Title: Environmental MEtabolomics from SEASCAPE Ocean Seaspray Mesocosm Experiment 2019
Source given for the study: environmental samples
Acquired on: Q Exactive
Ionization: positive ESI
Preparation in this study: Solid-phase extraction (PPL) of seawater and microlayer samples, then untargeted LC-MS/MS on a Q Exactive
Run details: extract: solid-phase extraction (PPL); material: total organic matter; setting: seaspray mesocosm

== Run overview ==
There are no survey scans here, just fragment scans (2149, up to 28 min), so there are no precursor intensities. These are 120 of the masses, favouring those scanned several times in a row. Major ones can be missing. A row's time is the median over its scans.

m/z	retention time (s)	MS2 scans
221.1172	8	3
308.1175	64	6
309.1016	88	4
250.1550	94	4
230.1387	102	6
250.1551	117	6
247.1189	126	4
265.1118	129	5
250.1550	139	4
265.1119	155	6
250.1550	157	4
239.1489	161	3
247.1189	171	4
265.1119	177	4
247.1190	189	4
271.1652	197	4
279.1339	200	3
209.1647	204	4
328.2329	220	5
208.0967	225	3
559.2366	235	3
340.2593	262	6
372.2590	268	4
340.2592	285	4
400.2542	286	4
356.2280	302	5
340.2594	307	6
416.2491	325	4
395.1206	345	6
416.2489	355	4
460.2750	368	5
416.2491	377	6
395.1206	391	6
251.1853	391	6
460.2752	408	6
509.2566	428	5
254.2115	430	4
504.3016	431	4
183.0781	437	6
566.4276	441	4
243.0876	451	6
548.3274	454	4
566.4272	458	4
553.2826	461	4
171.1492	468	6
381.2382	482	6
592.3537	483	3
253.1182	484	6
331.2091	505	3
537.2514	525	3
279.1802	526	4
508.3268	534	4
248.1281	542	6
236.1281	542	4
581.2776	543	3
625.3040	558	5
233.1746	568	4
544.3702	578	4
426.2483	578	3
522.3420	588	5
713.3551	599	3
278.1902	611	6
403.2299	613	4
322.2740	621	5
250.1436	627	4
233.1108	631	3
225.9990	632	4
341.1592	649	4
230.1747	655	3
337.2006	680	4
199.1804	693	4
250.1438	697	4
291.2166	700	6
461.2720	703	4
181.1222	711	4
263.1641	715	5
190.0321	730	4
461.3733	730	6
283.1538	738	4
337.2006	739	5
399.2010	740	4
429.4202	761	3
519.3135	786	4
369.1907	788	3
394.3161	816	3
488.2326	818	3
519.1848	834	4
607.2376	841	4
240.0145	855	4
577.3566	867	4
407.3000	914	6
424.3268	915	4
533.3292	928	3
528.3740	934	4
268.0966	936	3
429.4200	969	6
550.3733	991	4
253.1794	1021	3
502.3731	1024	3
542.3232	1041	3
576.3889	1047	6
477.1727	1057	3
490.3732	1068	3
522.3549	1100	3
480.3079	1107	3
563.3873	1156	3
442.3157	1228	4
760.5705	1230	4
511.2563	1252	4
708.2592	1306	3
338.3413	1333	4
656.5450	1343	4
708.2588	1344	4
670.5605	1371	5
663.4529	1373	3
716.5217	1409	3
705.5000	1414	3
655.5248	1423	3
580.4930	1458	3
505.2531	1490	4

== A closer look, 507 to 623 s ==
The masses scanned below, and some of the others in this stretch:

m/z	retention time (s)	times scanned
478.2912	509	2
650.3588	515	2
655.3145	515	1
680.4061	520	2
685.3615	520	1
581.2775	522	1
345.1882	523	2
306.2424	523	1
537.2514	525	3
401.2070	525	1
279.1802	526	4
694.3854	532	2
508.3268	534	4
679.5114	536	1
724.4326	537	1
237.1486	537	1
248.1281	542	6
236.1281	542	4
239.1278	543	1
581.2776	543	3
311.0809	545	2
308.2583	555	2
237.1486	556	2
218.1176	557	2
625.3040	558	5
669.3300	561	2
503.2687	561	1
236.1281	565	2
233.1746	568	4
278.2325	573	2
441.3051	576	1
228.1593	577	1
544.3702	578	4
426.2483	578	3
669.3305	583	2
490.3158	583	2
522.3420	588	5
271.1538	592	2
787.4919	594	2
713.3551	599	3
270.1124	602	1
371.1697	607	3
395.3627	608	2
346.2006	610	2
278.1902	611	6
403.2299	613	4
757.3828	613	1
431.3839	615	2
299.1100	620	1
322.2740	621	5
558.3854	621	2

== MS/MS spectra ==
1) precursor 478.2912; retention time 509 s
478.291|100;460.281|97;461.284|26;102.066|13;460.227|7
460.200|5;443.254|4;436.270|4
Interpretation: Ion C25H40N3O6+, likely [M+H]+ of C25H39N3O6; structure open. Estimated probability 0.87.
Fragment ions: 102.066 = C3H8N3O+; 443.254 = C25H35N2O5+; 460.281 = C25H38N3O5+; 478.291 = C25H40N3O6+ precursor

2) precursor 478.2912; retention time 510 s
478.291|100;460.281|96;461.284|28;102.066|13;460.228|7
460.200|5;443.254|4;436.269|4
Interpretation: Ion C25H40N3O6+, likely [M+H]+ of C25H39N3O6; structure open. Estimated probability 0.87.
Fragment ions: 102.066 = C3H8N3O+; 443.254 = C25H35N2O5+; 460.281 = C25H38N3O5+; 478.291 = C25H40N3O6+ precursor

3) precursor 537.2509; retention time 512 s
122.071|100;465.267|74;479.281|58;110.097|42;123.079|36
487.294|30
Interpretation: Ion formula C22H42NaO13+; adduct and structure open. This ion alone may not settle the call.

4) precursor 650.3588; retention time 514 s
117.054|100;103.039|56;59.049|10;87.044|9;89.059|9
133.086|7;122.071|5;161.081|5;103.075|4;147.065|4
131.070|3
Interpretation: Likely COC(=O)COCCOCCOCCOCCOCCOCCOCCOCCOCCOCCOCCOCC(=O)O (C27H52O16, [M+NH4]+). Estimated probability 0.71. Likely class: Carboxylic acids and derivatives.
Fragment ions: 59.049 = C3H7O+; 87.044 = C4H7O2+; 89.059 = C4H9O2+; 103.039 = C4H7O3+; 117.054 = C5H9O3+ (*CCOCC(=O)OC); 133.086 = C6H13O3+; 161.081 = C7H13O4+ (*CCOCCOCC(=O)OC)
Possible structures for C27H52O16 [M+NH4]+ (probability): 0.71 COC(=O)COCCOCCOCCOCCOCCOCCOCCOCCOCCOCCOCCOCC(=O)O; 0.29 something else

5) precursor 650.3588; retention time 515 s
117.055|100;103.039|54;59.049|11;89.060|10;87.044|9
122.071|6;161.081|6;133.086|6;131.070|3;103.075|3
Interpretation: Likely COC(=O)COCCOCCOCCOCCOCCOCCOCCOCCOCCOCCOCCOCC(=O)O (C27H52O16, [M+NH4]+). Estimated probability 0.71. Likely class: Carboxylic acids and derivatives.
Fragment ions: 59.049 = C3H7O+; 87.044 = C4H7O2+; 89.060 = C4H9O2+; 103.039 = C4H7O3+; 117.055 = C5H9O3+ (*CCOCC(=O)OC); 133.086 = C6H13O3+; 161.081 = C7H13O4+ (*CCOCCOCC(=O)OC)
Possible structures for C27H52O16 [M+NH4]+ (probability): 0.71 COC(=O)COCCOCCOCCOCCOCCOCCOCCOCCOCCOCCOCCOCC(=O)O; 0.29 something else

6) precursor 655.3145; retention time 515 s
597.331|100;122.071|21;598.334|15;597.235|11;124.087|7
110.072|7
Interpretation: Comes out with scan 4, and the two masses fit one molecule, C27H52O16, as [M+NH4]+ there and [M+Na]+ here. So this ion is probably C27H52NaO16+.

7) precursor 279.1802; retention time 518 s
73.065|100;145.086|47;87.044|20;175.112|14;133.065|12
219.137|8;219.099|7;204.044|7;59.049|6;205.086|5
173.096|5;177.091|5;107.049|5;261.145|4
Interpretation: Ion C13H27O6+, likely [M+H]+ of C13H26O6; structure open. Estimated probability 0.85.
Fragment ions: 59.049 = C3H7O+; 73.065 = C4H9O+; 87.044 = C4H7O2+; 107.049 = C7H7O+; 133.065 = C9H9O+; 145.086 = C7H13O3+; 175.112 = C12H15O+; 177.091 = C11H13O2+

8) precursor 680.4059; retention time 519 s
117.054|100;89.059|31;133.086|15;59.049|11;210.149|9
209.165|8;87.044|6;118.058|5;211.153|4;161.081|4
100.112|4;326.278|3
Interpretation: [M+NH4]+ of C29H58O16; best candidate, uncertain: COC(=O)COCCOCCOCCOCCOCCOCCOCCOCCOCCOCCOCCOCCOCCO. Estimated probability 0.66. Likely class: Carboxylic acids and derivatives.
Fragment ions: 59.049 = C3H7O+; 87.044 = C4H7O2+; 89.059 = C4H9O2+; 117.054 = C5H9O3+; 133.086 = C6H13O3+; 210.149 = C12H20NO2+
Possible structures for C29H58O16 [M+NH4]+ (probability): 0.66 COC(=O)COCCOCCOCCOCCOCCOCCOCCOCCOCCOCCOCCOCCOCCO; 0.03 O=C(O)CCOCCOCCOCCOCCOCCOCCOCCOCCOCCOCCOCCOCCOCCO; 0.31 something else

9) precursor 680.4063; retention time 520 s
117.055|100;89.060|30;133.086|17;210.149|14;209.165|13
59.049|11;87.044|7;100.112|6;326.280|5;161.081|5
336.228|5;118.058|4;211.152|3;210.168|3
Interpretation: [M+NH4]+ of C29H58O16; a weak lead is COC(=O)COCCOCCOCCOCCOCCOCCOCCOCCOCCOCCOCCOCCOCCO or something close to it. Estimated probability 0.51.
Fragment ions: 59.049 = C3H7O+; 87.044 = C4H7O2+; 89.060 = C4H9O2+; 117.055 = C5H9O3+; 133.086 = C6H13O3+; 161.081 = C7H13O4+; 210.149 = C12H20NO2+
Possible structures for C29H58O16 [M+NH4]+ (probability): 0.35 COC(=O)COCCOCCOCCOCCOCCOCCOCCOCCOCCOCCOCCOCCOCCO; 0.65 something else

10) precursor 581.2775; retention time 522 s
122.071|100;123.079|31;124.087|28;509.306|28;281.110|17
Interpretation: Best ion formula, uncertain: C24H46NaO14+. This ion alone may not settle the call.

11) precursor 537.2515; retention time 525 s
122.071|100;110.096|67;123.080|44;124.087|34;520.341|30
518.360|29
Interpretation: Best ion formula, uncertain: C22H42NaO13+. This ion alone may not settle the call. Estimated probability 0.69.
Fragment ions: 123.080 = C8H11O+

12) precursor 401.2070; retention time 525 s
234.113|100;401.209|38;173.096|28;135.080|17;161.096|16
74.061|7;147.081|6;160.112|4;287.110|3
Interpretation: Ion C22H29N2O5+, likely [M+H]+ of C22H28N2O5; structure open. Estimated probability 0.88.
Fragment ions: 74.061 = C3H8NO+; 135.080 = C9H11O+; 147.081 = C10H11O+; 161.096 = C11H13O+; 173.096 = C12H13O+; 234.113 = C13H16NO3+; 401.209 = C22H29N2O5+ precursor
Possible structures for C22H28N2O5 [M+H]+ (probability): 0.20 CC(Cc1ccc(OCC2CNC(=O)O2)cc1)NCC(O)COc1ccccc1 (in silico); 0.80 something else

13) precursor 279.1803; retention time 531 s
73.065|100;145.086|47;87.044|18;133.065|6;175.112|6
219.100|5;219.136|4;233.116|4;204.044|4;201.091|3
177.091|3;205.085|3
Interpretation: Ion C13H27O6+, likely [M+H]+ of C13H26O6; structure open. Estimated probability 0.85.
Fragment ions: 73.065 = C4H9O+; 87.044 = C4H7O2+; 133.065 = C9H9O+; 145.086 = C7H13O3+; 175.112 = C12H15O+

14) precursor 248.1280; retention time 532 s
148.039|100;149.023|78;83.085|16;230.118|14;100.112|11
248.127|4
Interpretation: Likely 2-(cyclohexylcarbamoyl)benzoic acid, O=C(O)c1ccccc1C(=O)NC1CCCCC1 (C14H17NO3, [M+H]+). Estimated probability 0.76. Likely class: Benzene and substituted derivatives.
Fragment ions: 83.085 = C6H11+ (*C1CCCCC1); 100.112 = C6H14N+ (*NC1CCCCC1); 148.039 = C8H6NO2+; 149.023 = C8H5O3+ (*C(=O)c1ccccc1C(=O)O); 230.118 = C14H16NO2+; 248.127 = C14H18NO3+ precursor
Possible structures for C14H17NO3 [M+H]+ (probability): 0.76 2-(cyclohexylcarbamoyl)benzoic acid, O=C(O)c1ccccc1C(=O)NC1CCCCC1; 0.24 something else

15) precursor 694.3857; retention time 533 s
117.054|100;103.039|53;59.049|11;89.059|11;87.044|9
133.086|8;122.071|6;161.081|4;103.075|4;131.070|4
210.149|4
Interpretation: [M+NH4]+ of C29H56O17; best candidate, uncertain: COC(=O)COCCOCCOCCOCCOCCOCCOCCOCCOCCOCCOCCOCCOCC(=O)O. Estimated probability 0.61. Likely class: Carboxylic acids and derivatives.
Fragment ions: 59.049 = C3H7O+; 87.044 = C4H7O2+; 89.059 = C4H9O2+; 103.039 = C4H7O3+; 117.054 = C5H9O3+; 133.086 = C6H13O3+; 161.081 = C7H13O4+
Possible structures for C29H56O17 [M+NH4]+ (probability): 0.61 COC(=O)COCCOCCOCCOCCOCCOCCOCCOCCOCCOCCOCCOCCOCC(=O)O; 0.39 something else

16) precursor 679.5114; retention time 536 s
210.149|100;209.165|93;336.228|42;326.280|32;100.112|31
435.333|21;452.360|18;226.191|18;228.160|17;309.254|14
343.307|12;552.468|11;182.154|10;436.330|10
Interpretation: Ion C36H67N6O6+, likely [M+H]+ of C36H66N6O6; structure open. This scan alone may not settle the call. Estimated probability 0.73.
Fragment ions: 100.112 = C6H14N+; 182.154 = C11H20NO+; 209.165 = C12H21N2O+; 210.149 = C12H20NO2+; 226.191 = C12H24N3O+; 228.160 = C12H22NO3+; 309.254 = C18H33N2O2+; 326.280 = C18H36N3O2+; 336.228 = C18H30N3O3+; 343.307 = C18H39N4O2+; 435.333 = C24H43N4O3+; 452.360 = C24H46N5O3+; 552.468 = C27H62N5O6+
Possible structures for C36H66N6O6 [M+H]+ (probability): 0.19 O=C1CCCCC(=O)NCCCCCCNC(=O)CCCCC(=O)NCCCCCCNC(=O)CCCCC(=O)NCCCCCCN1; 0.81 something else

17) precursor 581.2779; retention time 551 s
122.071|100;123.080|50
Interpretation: Ion formula C24H46NaO14+; adduct and structure open. This ion alone may not settle the call.

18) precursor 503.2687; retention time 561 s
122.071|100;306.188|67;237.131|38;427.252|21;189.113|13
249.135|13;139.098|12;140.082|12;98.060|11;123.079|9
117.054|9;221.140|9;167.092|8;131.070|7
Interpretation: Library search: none. Candidate ion formulas, none certain: C26H39N4O4S+ 0.21. Fragments with one fitting formula: 167.092 C7H11N4O+, 140.082 C6H10N3O+, 139.098 C6H11N4+, 131.070 C6H11O3+, 122.071 C6H8N3+, 117.054 C5H9O3+, 98.060 C5H8NO+.

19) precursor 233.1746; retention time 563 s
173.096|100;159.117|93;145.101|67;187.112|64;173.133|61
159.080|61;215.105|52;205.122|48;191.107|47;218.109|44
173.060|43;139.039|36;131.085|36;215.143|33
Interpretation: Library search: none. Formula: undetermined.

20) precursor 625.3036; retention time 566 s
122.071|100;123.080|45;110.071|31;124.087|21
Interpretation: [M+Na]+ of C26H50O15; a weak lead is COC(=O)COCCOCCOCCOCCOCCOCCOCCOCCOCCOCCOCC(=O)OC or something close to it. Estimated probability 0.52. Likely class: Carboxylic acids and derivatives. This ion alone may not settle the call.
Fragment ions: 123.080 = C8H11O+

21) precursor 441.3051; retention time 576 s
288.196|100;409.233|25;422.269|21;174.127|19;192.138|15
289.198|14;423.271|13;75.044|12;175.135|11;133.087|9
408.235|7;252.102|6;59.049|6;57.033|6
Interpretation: Ion C21H45O9+, likely [M+H]+ of C21H44O9; structure open.

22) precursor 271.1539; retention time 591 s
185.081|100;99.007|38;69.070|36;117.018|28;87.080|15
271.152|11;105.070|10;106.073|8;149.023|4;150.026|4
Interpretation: Best ion formula, uncertain: C14H23O5+. Estimated probability 0.57.
Fragment ions: 69.070 = C5H9+; 87.080 = C5H11O+; 99.007 = C4H3O3+; 105.070 = C8H9+; 117.018 = C4H5O4+; 149.023 = C8H5O3+; 185.081 = C9H13O4+; 271.152 = C14H23O5+ precursor

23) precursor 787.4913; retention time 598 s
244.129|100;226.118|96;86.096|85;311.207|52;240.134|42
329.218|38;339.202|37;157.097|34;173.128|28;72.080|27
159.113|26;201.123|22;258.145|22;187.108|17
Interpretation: Best ion formula, uncertain: C36H67N8O11+. Estimated probability 0.77. Likely class: Carboxylic acids and derivatives.
Fragment ions: 72.080 = C4H10N+; 86.096 = C5H12N+; 157.097 = C7H13N2O2+; 159.113 = C7H15N2O2+; 173.128 = C8H17N2O2+; 187.108 = C8H15N2O3+; 201.123 = C9H17N2O3+; 226.118 = C10H16N3O3+; 240.134 = C11H18N3O3+; 244.129 = C10H18N3O4+; 258.145 = C11H20N3O4+; 329.218 = C15H29N4O4+

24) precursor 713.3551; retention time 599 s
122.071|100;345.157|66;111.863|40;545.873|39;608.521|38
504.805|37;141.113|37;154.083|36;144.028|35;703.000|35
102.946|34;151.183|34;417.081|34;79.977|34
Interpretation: Best ion formula, uncertain: C30H58NaO17+. This ion alone may not settle the call.

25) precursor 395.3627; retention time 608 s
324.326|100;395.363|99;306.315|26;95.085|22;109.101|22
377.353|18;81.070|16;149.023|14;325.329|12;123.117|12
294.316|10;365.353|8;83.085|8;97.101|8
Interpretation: Best ion formula, uncertain: C24H47N2O2+. Estimated probability 0.81.
Fragment ions: 81.070 = C6H9+; 83.085 = C6H11+; 95.085 = C7H11+; 97.101 = C7H13+; 109.101 = C8H13+; 123.117 = C9H15+; 294.316 = C20H40N+; 306.315 = C21H40N+; 324.326 = C21H42NO+; 365.353 = C23H45N2O+; 377.353 = C24H45N2O+; 395.363 = C24H47N2O2+ precursor

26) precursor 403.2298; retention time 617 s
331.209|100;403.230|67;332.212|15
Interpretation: Ion C18H36NaO8+, likely [M+Na]+ of C18H36O8; structure open. Estimated probability 0.85.
Fragment ions: 331.209 = C15H32NaO6+; 403.230 = C18H36NaO8+ precursor

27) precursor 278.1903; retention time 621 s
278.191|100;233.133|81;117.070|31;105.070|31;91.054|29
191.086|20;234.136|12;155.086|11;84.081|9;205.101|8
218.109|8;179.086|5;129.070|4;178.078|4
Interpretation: [M+H]+, C20H23N, CN(C)CCC=C1c2ccccc2CCc2ccccc21, Amitriptyline [level 2]. (Dibenzocycloheptenes).
Fragment ions: 84.081 = C5H10N+; 91.054 = C7H7+ benzyl/tropylium; 105.070 = C8H9+; 117.070 = C9H9+; 129.070 = C10H9+; 155.086 = C12H11+; 179.086 = C14H11+; 191.086 = C15H11+; 205.101 = C16H13+ (*C=C1c2ccccc2CCc2ccccc21); 233.133 = C18H17+; 278.191 = C20H24N+ precursor

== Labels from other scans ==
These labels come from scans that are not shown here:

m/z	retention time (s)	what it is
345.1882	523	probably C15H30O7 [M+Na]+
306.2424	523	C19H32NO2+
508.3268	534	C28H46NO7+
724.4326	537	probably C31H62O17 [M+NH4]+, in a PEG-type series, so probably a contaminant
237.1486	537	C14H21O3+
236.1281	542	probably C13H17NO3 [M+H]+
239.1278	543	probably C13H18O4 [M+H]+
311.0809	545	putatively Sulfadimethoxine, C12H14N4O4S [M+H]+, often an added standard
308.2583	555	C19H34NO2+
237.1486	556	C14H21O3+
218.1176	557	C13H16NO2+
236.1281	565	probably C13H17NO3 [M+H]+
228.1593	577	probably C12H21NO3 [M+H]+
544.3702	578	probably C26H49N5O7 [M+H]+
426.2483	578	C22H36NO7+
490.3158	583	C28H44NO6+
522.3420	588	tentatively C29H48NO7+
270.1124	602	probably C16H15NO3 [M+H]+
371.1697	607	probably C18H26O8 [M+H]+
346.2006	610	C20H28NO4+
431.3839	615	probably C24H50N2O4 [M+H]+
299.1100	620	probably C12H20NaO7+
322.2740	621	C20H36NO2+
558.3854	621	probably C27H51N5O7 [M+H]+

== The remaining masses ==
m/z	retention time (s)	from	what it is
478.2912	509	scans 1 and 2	probably C25H39N3O6 [M+H]+
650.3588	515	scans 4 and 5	likely COC(=O)COCCOCCOCCOCCOCCOCCOCCOCCOCCOCCOCCOCC(=O)O, C27H52O16 [M+NH4]+, usually a lab contaminant
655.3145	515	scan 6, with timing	probably [M+Na]+ of the molecule that gives 650.3588 (C27H52O16), usually a lab contaminant
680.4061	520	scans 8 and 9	tentatively COC(=O)COCCOCCOCCOCCOCCOCCOCCOCCOCCOCCOCCOCCOCCO, C29H58O16 [M+NH4]+, usually a lab contaminant
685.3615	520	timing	probably [M+Na]+ of the molecule that gives 680.4061 (C29H58O16), usually a lab contaminant
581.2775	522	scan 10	tentatively C24H46NaO14+, in a PEG-type series, so probably a contaminant
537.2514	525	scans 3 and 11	probably C22H42NaO13+, in a PEG-type series, so probably a contaminant
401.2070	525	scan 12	probably C22H28N2O5 [M+H]+
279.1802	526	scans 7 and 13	probably C13H26O6 [M+H]+
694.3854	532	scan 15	tentatively COC(=O)COCCOCCOCCOCCOCCOCCOCCOCCOCCOCCOCCOCCOCC(=O)O, C29H56O17 [M+NH4]+, usually a lab contaminant
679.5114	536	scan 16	probably C36H66N6O6 [M+H]+
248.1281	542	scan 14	likely 2-(cyclohexylcarbamoyl)benzoic acid, C14H17NO3 [M+H]+
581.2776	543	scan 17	probably C24H46NaO14+, in a PEG-type series, so probably a contaminant
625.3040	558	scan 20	tentatively COC(=O)COCCOCCOCCOCCOCCOCCOCCOCCOCCOCCOCC(=O)OC or an isomer, C26H50O15 [M+Na]+, usually a lab contaminant
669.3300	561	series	likely a PEG-type polymer or detergent, in a series 44.026 Da apart in neutral mass
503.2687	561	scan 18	not assigned
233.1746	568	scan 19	not assigned
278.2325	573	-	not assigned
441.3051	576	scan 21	probably C21H44O9 [M+H]+
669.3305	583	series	likely a PEG-type polymer or detergent, in a series 44.026 Da apart in neutral mass
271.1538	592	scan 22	tentatively C14H23O5+
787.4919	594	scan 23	tentatively C36H67N8O11+
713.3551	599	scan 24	tentatively C30H58NaO17+, in a PEG-type series, so probably a contaminant
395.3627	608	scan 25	tentatively C24H47N2O2+
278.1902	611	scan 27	putatively Amitriptyline, C20H23N [M+H]+
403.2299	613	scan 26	probably C18H36O8 [M+Na]+
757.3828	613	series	likely a PEG-type polymer or detergent, in a series 44.026 Da apart in neutral mass

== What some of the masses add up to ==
- At 515 s, 2 masses probably come from one molecule, likely COC(=O)COCCOCCOCCOCCOCCOCCOCCOCCOCCOCCOCCOCC(=O)O (C27H52O16), usually a lab contaminant: 650.3588 [M+NH4]+ and 655.3145 [M+Na]+.
- At 520 s, 2 masses probably come from one molecule, tentatively COC(=O)COCCOCCOCCOCCOCCOCCOCCOCCOCCOCCOCCOCCOCCO (C29H58O16), usually a lab contaminant: 680.4061 [M+NH4]+ and 685.3615 [M+Na]+.